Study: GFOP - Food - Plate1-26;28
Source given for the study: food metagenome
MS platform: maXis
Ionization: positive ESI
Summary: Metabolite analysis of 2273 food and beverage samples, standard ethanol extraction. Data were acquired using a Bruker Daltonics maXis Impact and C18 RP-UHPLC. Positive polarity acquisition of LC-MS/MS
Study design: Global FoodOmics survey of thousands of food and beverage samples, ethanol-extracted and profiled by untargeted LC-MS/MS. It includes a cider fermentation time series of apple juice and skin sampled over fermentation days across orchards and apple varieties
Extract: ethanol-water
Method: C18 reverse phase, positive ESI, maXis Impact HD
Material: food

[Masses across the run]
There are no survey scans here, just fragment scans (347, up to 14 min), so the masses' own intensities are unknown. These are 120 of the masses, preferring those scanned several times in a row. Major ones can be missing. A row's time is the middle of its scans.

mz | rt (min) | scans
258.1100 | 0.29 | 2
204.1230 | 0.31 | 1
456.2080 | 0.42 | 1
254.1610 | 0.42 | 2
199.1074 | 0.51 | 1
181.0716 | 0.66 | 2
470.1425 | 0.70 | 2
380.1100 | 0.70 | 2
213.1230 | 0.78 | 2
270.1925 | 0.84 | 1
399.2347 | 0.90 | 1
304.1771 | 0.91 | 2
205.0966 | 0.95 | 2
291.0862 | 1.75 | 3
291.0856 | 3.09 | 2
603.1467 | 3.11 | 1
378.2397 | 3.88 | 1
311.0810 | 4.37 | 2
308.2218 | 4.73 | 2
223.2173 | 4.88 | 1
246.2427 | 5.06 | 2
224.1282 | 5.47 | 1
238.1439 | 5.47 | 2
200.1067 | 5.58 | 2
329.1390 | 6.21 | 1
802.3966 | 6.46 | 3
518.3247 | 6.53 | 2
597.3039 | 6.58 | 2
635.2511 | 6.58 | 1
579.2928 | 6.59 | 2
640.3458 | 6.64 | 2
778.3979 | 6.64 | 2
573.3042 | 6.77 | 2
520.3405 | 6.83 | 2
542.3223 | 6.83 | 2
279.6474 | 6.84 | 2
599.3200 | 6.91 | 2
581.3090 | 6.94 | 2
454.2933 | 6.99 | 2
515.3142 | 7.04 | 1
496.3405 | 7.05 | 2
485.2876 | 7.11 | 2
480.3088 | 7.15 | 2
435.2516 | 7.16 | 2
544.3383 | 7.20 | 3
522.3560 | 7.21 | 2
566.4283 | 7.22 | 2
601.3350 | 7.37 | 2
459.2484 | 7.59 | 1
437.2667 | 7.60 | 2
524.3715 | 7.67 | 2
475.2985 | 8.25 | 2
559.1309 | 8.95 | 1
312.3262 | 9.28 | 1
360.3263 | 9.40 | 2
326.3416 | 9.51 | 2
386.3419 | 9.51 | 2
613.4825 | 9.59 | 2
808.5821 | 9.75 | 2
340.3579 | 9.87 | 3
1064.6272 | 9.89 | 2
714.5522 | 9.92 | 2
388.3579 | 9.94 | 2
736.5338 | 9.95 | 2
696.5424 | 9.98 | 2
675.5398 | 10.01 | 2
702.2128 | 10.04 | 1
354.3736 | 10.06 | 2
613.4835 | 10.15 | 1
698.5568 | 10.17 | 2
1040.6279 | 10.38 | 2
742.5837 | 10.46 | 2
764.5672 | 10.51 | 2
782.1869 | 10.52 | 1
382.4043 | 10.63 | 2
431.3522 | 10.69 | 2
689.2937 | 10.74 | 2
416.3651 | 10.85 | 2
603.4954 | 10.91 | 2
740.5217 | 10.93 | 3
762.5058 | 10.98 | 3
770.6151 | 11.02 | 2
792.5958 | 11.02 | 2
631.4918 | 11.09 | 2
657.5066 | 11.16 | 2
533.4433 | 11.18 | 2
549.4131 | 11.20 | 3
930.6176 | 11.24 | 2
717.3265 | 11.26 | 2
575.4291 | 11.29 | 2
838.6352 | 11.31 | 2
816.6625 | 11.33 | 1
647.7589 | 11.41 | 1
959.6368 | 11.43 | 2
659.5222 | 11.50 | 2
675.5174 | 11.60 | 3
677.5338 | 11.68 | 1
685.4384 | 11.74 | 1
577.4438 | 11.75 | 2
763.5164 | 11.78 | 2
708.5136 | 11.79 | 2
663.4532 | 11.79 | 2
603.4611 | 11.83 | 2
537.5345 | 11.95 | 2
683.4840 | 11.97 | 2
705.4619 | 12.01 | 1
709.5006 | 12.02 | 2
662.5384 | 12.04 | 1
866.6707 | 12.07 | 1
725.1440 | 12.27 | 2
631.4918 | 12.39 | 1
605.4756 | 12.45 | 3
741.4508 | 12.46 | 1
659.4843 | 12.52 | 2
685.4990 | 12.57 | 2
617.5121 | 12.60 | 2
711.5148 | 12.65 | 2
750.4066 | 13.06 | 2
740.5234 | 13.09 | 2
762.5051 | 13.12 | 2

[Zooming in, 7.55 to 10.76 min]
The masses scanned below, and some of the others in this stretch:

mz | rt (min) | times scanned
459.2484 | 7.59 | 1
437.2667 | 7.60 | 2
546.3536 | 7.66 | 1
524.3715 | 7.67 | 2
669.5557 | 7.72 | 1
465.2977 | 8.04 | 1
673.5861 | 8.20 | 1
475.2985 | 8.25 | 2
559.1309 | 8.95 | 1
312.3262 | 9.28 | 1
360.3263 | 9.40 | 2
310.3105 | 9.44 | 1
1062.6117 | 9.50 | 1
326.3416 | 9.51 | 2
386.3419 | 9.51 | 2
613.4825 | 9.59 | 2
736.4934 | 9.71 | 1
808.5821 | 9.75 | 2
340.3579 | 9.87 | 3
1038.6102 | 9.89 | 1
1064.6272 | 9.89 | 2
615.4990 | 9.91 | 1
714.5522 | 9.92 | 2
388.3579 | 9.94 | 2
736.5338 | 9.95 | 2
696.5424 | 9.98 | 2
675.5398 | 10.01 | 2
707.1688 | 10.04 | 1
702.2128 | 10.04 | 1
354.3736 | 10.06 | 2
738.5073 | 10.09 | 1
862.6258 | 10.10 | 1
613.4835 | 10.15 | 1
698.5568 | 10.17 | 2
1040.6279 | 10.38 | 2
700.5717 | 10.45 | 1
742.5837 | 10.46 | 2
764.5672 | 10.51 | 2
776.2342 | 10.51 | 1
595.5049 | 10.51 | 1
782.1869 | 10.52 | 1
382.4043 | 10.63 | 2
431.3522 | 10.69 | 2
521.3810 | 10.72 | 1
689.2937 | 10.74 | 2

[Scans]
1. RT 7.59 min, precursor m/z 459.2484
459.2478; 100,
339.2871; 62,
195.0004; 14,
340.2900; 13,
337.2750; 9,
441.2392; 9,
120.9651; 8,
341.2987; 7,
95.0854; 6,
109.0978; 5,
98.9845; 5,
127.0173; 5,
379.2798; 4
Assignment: Ion C21H41NaO7P+, likely [M+Na]+ of C21H41O7P; structure open. Class: Glycerophospholipids.
Peak assignments:
m/z 95.0854 C7H11+
m/z 339.2871 C19H40NaO3+ loss of C2HO4P
m/z 379.2798 C21H40NaO4+ loss of HPO3
m/z 459.2478 C21H41NaO7P+ (precursor)

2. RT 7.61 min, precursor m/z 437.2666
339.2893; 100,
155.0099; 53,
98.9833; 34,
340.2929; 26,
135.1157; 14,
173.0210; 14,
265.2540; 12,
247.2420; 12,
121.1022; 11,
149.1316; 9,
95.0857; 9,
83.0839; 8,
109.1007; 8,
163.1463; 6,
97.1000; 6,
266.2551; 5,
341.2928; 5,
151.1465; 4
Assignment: Elutes with scan 1, and the two masses fit one molecule, C21H41O7P, as [M+Na]+ there and [M+H]+ here. C21H41O7P, seen as [M+H]+: LPA 18:1. The chain is known only by its carbons and double bonds. Compound class: lysophosphatidic acid.
Peak assignments:
m/z 95.0857 C7H11+
m/z 97.1000 C7H13+
m/z 98.9833 H4O4P+
m/z 109.1007 C8H13+
m/z 135.1157 C10H15+
m/z 149.1316 C11H17+
m/z 155.0099 C3H8O5P+
m/z 173.0210 C3H10O6P+
m/z 247.2420 C18H31+
m/z 339.2893 C21H39O3+ loss of H3PO4

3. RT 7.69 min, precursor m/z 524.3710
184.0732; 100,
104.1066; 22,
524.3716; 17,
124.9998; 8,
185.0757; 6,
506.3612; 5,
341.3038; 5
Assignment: lysophosphatidylcholine; LPC 18:0; C26H54NO7P; [M+H]+.
Peak assignments:
m/z 104.1066 C5H14NO+
m/z 124.9998 C2H6O4P+
m/z 184.0732 C5H15NO4P+
m/z 341.3038 C21H41O3+ loss of C5H14NO4P
m/z 506.3612 C26H53NO6P+ loss of H2O
m/z 524.3716 C26H55NO7P+ (precursor)

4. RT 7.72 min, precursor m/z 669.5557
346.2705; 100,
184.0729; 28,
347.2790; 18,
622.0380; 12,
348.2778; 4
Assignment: Best ion formula, uncertain: C40H74N2NaO4+.
Peak assignments:
m/z 346.2705 C20H37NNaO2+

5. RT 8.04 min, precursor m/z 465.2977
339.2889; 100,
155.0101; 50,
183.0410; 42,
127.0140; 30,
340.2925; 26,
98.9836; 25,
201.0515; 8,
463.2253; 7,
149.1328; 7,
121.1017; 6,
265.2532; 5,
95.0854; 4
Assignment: Ion C23H46O7P+, likely [M+H]+ of C23H45O7P; structure open. Class: Glycerophospholipids.
Peak assignments:
m/z 95.0854 C7H11+
m/z 98.9836 H4O4P+
m/z 121.1017 C9H13+
m/z 149.1328 C11H17+
m/z 155.0101 C3H8O5P+
m/z 183.0410 C5H12O5P+
m/z 201.0515 C5H14O6P+
m/z 339.2889 C21H39O3+ loss of C2H7O4P
Possible structures for C23H45O7P [M+H]+ (probability):
CCCCCCCCC=CCCCCCCCC(=O)OCC(O)COP(=O)(O)OCC (48%)
CCCCCCCCC=CCCCCCCCC(=O)OCC(O)COP(=O)(OC)OC (19%)
something else (33%)

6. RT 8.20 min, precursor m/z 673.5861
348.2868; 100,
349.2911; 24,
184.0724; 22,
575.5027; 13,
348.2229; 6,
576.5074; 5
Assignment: The ion is C40H78N2NaO4+.
Peak assignments:
m/z 575.5027 C37H67O4+

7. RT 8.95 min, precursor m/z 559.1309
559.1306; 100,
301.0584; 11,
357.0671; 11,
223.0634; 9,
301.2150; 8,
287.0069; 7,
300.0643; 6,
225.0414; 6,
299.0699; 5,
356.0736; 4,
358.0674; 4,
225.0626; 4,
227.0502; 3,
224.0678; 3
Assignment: Reads as siloxane background ion. This scan alone may not settle the call.

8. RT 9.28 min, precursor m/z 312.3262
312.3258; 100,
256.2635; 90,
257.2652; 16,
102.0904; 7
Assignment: Ion C20H42NO+, likely [M+H]+ of C20H41NO; structure open.
Peak assignments:
m/z 102.0904 C5H12NO+
m/z 256.2635 C16H34NO+ loss of C4H8
m/z 312.3258 C20H42NO+ (precursor)
Possible structures for C20H41NO [M+H]+ (probability):
Palmitamide, N-isobutyl-, CCCCCCCCCCCCCCCC(=O)NCC(C)C (9%)
N-butylhexadecanamide, CCCCCCCCCCCCCCCC(=O)NCCCC (8%)
something else (83%)

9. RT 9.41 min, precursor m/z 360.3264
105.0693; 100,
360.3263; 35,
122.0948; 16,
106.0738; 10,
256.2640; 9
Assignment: The ion is C24H42NO+. Class: Fatty Acyls.
Peak assignments:
m/z 105.0693 C8H9+
m/z 360.3263 C24H42NO+ (precursor)

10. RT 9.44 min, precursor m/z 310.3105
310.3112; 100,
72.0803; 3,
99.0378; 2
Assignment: Ion C20H40NO+, likely [M+H]+ of C20H39NO; structure open. This scan alone may not settle the call.
Peak assignments:
m/z 72.0803 C4H10N+
m/z 310.3112 C20H40NO+ (precursor)
Possible structures for C20H39NO [M+H]+ (probability):
1-Hexadecanoylpyrrolidine, CCCCCCCCCCCCCCCC(=O)N1CCCC1 (28%)
1-(3,7-dimethyldodecyl)azepan-2-one, CCCCCC(C)CCCC(C)CCN1CCCCCC1=O (4%)
something else (68%)

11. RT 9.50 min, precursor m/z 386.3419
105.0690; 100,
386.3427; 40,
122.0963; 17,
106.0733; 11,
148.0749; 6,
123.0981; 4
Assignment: Tentatively the lipid FA 18:1 amide of phenethylamine (C26H43NO, [M+H]+).
Peak assignments:
m/z 105.0690 C8H9+
m/z 122.0963 C8H12N+
m/z 148.0749 C9H10NO+
m/z 386.3427 C26H44NO+ (precursor)

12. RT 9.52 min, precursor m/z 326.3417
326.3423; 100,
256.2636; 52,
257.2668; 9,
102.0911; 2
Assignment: Ion C21H44NO+, likely [M+H]+ of C21H43NO; structure open. Class: Fatty Acyls.
Peak assignments:
m/z 102.0911 C5H12NO+
m/z 256.2636 C16H34NO+ loss of C5H10
m/z 326.3423 C21H44NO+ (precursor)
Possible structures for C21H43NO [M+H]+ (probability):
amylamine-C16:0, CCCCCCCCCCCCCCCC(=O)NCCCCC (16%)
N-(3-methylbutyl)hexadecanamide, CCCCCCCCCCCCCCCC(=O)NCCC(C)C (10%)
CCCCCCCCCCCCCCCC(=O)NCC(C)CC (in silico) (6%)
something else (68%)

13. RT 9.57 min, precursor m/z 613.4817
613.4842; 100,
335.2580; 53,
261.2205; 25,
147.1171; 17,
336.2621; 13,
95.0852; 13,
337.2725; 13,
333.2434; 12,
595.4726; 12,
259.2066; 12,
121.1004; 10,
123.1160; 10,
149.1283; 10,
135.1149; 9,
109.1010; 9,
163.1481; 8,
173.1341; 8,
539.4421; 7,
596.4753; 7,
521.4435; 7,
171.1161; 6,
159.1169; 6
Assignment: Ion C39H65O5+, likely [M+H]+ of C39H64O5; structure open. Class: Glycerolipids.
Peak assignments:
m/z 95.0852 C7H11+
m/z 109.1010 C8H13+
m/z 121.1004 C9H13+
m/z 123.1160 C9H15+
m/z 147.1171 C11H15+
m/z 159.1169 C12H15+
m/z 163.1481 C12H19+
m/z 171.1161 C13H15+
m/z 261.2205 C18H29O+
m/z 335.2580 C21H35O3+
m/z 337.2725 C21H37O3+
m/z 539.4421 C36H59O3+ loss of C3H6O2
m/z 595.4726 C39H63O4+ loss of H2O
m/z 596.4753 C39H64O4+•
m/z 613.4842 C39H65O5+ (precursor)

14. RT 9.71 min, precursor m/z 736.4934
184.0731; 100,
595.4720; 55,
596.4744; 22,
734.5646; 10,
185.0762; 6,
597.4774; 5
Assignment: The ion is C41H71NO8P+. Class: Glycerophospholipids.
Peak assignments:
m/z 184.0731 C5H15NO4P+
m/z 595.4720 C39H63O4+ loss of C2H8NO4P

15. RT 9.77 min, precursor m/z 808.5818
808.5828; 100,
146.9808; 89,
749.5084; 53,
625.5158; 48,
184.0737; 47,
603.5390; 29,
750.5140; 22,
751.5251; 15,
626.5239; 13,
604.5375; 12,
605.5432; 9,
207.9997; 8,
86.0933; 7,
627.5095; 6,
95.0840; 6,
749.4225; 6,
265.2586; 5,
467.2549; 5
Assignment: The ion is C44H84NNaO8P+. Class: Glycerophospholipids.
Peak assignments:
m/z 146.9808 C2H5NaO4P+
m/z 749.5084 C41H75NaO8P+ loss of C3H9N
m/z 808.5828 C44H84NNaO8P+ (precursor)

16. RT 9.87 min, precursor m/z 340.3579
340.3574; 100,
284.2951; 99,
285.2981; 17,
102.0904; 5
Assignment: Tentatively N-butyloctadecanamide, CCCCCCCCCCCCCCCCCC(=O)NCCCC or a related isomer (C22H45NO, [M+H]+).
Peak assignments:
m/z 102.0904 C5H12NO+
m/z 284.2951 C18H38NO+ loss of C4H8
m/z 340.3574 C22H46NO+ (precursor)
Possible structures for C22H45NO [M+H]+ (probability):
N-butyloctadecanamide, CCCCCCCCCCCCCCCCCC(=O)NCCCC (13%)
something else (87%)

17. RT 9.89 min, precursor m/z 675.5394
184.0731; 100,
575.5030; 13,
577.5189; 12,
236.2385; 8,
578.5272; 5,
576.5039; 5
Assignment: Lipid SM 32:1;O2 (C37H75N2O6P, [M+H]+); chains and positions are not fixed.
Peak assignments:
m/z 184.0731 C5H15NO4P+

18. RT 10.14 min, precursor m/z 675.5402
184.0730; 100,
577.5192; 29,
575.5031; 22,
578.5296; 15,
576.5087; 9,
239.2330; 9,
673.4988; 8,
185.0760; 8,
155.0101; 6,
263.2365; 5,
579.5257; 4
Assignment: Lipid: SM 32:1;O2 (C37H75N2O6P, [M+H]+).
Peak assignments:
m/z 155.0101 C3H8O5P+
m/z 184.0730 C5H15NO4P+
m/z 263.2365 C18H31O+

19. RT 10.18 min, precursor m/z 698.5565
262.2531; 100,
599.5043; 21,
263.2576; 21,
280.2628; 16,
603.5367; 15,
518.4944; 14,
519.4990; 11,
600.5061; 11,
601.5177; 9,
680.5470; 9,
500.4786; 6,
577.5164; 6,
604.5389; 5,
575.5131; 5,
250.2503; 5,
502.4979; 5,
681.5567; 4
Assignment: Ion C40H76NO8+, likely [M+H]+ of C40H75NO8; structure open.
Peak assignments:
m/z 262.2531 C18H32N+
m/z 280.2628 C18H34NO+
m/z 502.4979 C34H64NO+ loss of C6H12O7
m/z 577.5164 C37H69O4+ loss of C3H7NO4
m/z 599.5043 C39H67O4+
m/z 601.5177 C39H69O4+
m/z 680.5470 C40H74NO7+ loss of H2O

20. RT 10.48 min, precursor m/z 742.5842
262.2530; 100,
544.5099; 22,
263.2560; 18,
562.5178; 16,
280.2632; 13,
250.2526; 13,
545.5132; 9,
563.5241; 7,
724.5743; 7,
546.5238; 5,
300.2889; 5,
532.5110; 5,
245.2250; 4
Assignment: Ion C42H80NO9+, likely [M+H]+ of C42H79NO9; structure open. Class: Sphingolipids.
Peak assignments:
m/z 245.2250 C18H29+
m/z 250.2526 C17H32N+
m/z 262.2530 C18H32N+
m/z 280.2632 C18H34NO+
m/z 300.2889 C18H38NO2+
m/z 546.5238 C36H68NO2+ loss of C6H12O7
m/z 562.5178 C36H68NO3+ loss of C6H12O6

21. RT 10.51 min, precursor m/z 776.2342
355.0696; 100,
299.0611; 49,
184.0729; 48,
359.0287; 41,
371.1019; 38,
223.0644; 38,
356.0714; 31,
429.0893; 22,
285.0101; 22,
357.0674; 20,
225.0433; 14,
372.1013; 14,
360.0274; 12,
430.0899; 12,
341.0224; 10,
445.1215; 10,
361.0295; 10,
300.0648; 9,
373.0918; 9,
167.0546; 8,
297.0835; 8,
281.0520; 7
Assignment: Reads as siloxane background ion.

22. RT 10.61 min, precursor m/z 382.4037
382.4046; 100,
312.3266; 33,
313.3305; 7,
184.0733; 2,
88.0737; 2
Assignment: Ion C25H52NO+, likely [M+H]+ of C25H51NO; structure open. Class: Fatty Acyls.
Peak assignments:
m/z 312.3266 C20H42NO+ loss of C5H10
m/z 382.4046 C25H52NO+ (precursor)
Possible structures for C25H51NO [M+H]+ (probability):
amylamine-C20:0, CCCCCCCCCCCCCCCCCCCC(=O)NCCCCC (14%)
CCCCCCCCCCCCCCCCCCCC(=O)NCC(C)CC (in silico) (6%)
CCCCCCCCCCCCCCCCCCCC(=O)NCCC(C)C (in silico) (3%)
something else (77%)

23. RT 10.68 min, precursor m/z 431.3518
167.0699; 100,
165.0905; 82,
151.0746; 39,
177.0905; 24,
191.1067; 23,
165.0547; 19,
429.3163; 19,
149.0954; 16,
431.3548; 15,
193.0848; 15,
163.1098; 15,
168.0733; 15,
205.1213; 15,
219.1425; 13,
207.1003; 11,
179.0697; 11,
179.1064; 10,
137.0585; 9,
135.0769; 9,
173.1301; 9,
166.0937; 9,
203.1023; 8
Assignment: Best ion formula, uncertain: C28H47O3+. This scan alone may not settle the call.
Peak assignments:
m/z 137.0585 C8H9O2+
m/z 149.0954 C10H13O+
m/z 151.0746 C9H11O2+
m/z 165.0547 C9H9O3+
m/z 165.0905 C10H13O2+
m/z 167.0699 C9H11O3+
m/z 177.0905 C11H13O2+
m/z 179.0697 C10H11O3+
m/z 179.1064 C11H15O2+
m/z 191.1067 C12H15O2+
m/z 193.0848 C11H13O3+
m/z 205.1213 C13H17O2+
m/z 207.1003 C12H15O3+
m/z 431.3548 C28H47O3+ (precursor)
Possible structures for C28H46O3 [M+H]+ (probability):
CC1=C(C)C2=C(CCC(C)(CCCC(C)CCCC(C)CCCC(C)C)O2)C(=O)C1=O (7%)
CC(=CCC1=C(O)C(C)=C(C)C(=O)C1=O)CCCC(C)CCCC(C)CCCC(C)C (4%)
Cc1c(O)cc2c(c1C)OC(C)(CCCC(C)CCCC(C)CCCC(C)C)CC2=O (3%)
something else (86%)

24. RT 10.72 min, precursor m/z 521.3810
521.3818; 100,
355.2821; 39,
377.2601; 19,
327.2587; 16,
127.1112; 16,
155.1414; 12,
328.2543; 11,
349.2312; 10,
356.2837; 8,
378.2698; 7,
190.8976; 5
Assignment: The ion is C29H54NaO6+. This scan alone may not settle the call.

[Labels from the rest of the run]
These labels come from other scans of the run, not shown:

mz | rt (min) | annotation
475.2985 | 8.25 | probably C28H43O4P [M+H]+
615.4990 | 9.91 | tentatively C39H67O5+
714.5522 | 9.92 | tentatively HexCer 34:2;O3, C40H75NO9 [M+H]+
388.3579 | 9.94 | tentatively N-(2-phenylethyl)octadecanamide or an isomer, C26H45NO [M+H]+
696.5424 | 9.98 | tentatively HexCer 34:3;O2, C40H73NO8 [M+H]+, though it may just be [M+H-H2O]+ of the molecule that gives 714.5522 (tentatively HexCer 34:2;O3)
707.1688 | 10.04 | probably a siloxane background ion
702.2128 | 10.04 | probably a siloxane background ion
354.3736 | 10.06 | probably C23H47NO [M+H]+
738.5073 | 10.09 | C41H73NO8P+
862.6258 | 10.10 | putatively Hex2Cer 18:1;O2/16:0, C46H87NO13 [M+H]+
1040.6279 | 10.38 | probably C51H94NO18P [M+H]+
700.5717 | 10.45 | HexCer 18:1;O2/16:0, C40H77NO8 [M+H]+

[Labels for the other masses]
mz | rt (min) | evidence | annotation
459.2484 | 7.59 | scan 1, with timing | probably [M+Na]+ of the molecule that gives 437.2667 (putatively LPA 18:1)
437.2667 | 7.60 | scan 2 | putatively LPA 18:1, C21H41O7P [M+H]+
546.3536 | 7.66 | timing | probably [M+Na]+ of the molecule that gives 524.3715 (LPC 18:0)
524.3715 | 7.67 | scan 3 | LPC 18:0, C26H54NO7P [M+H]+
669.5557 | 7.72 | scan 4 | tentatively C40H74N2NaO4+
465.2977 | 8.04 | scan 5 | probably C23H45O7P [M+H]+
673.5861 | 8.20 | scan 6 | C40H78N2NaO4+
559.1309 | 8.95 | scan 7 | probably a siloxane background ion
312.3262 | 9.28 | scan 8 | probably C20H41NO [M+H]+
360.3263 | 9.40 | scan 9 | C24H42NO+
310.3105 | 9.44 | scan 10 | probably C20H39NO [M+H]+
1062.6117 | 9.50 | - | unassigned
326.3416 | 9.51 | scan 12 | probably C21H43NO [M+H]+
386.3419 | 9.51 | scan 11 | tentatively FA 18:1 amide of phenethylamine, C26H43NO [M+H]+
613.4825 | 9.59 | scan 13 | probably C39H64O5 [M+H]+
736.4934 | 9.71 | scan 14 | C41H71NO8P+
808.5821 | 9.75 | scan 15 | C44H84NNaO8P+
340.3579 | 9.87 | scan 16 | tentatively N-butyloctadecanamide or an isomer, C22H45NO [M+H]+
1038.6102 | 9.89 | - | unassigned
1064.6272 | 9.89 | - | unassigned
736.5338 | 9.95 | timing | probably [M+Na]+ of the molecule that gives 714.5522 (tentatively HexCer 34:2;O3)
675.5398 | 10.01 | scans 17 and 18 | SM 32:1;O2, C37H75N2O6P [M+H]+
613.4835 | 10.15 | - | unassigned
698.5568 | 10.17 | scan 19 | probably C40H75NO8 [M+H]+
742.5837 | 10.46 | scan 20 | probably C42H79NO9 [M+H]+
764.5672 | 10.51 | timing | probably [M+Na]+ of the molecule that gives 742.5837 (C42H79NO9)
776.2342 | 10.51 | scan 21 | probably a siloxane background ion
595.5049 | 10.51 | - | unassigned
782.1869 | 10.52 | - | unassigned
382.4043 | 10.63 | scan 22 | probably C25H51NO [M+H]+
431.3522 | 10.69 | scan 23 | tentatively C28H47O3+
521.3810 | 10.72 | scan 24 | probably C29H54NaO6+
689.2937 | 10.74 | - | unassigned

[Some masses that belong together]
- At 7.60 min, 2 masses probably come from one molecule, putatively LPA 18:1 (C21H41O7P): 437.2667 [M+H]+ and 459.2484 [M+Na]+.
- At 7.67 min, 2 masses probably come from one molecule, LPC 18:0 (C26H54NO7P): 524.3715 [M+H]+ and 546.3536 [M+Na]+.
- At 9.92 min, 2 masses probably come from one molecule, tentatively HexCer 34:2;O3 (C40H75NO9): 714.5522 [M+H]+ and 736.5338 [M+Na]+.
- At 10.46 min, 2 masses probably come from one molecule, C42H79NO9: 742.5837 [M+H]+ and 764.5672 [M+Na]+.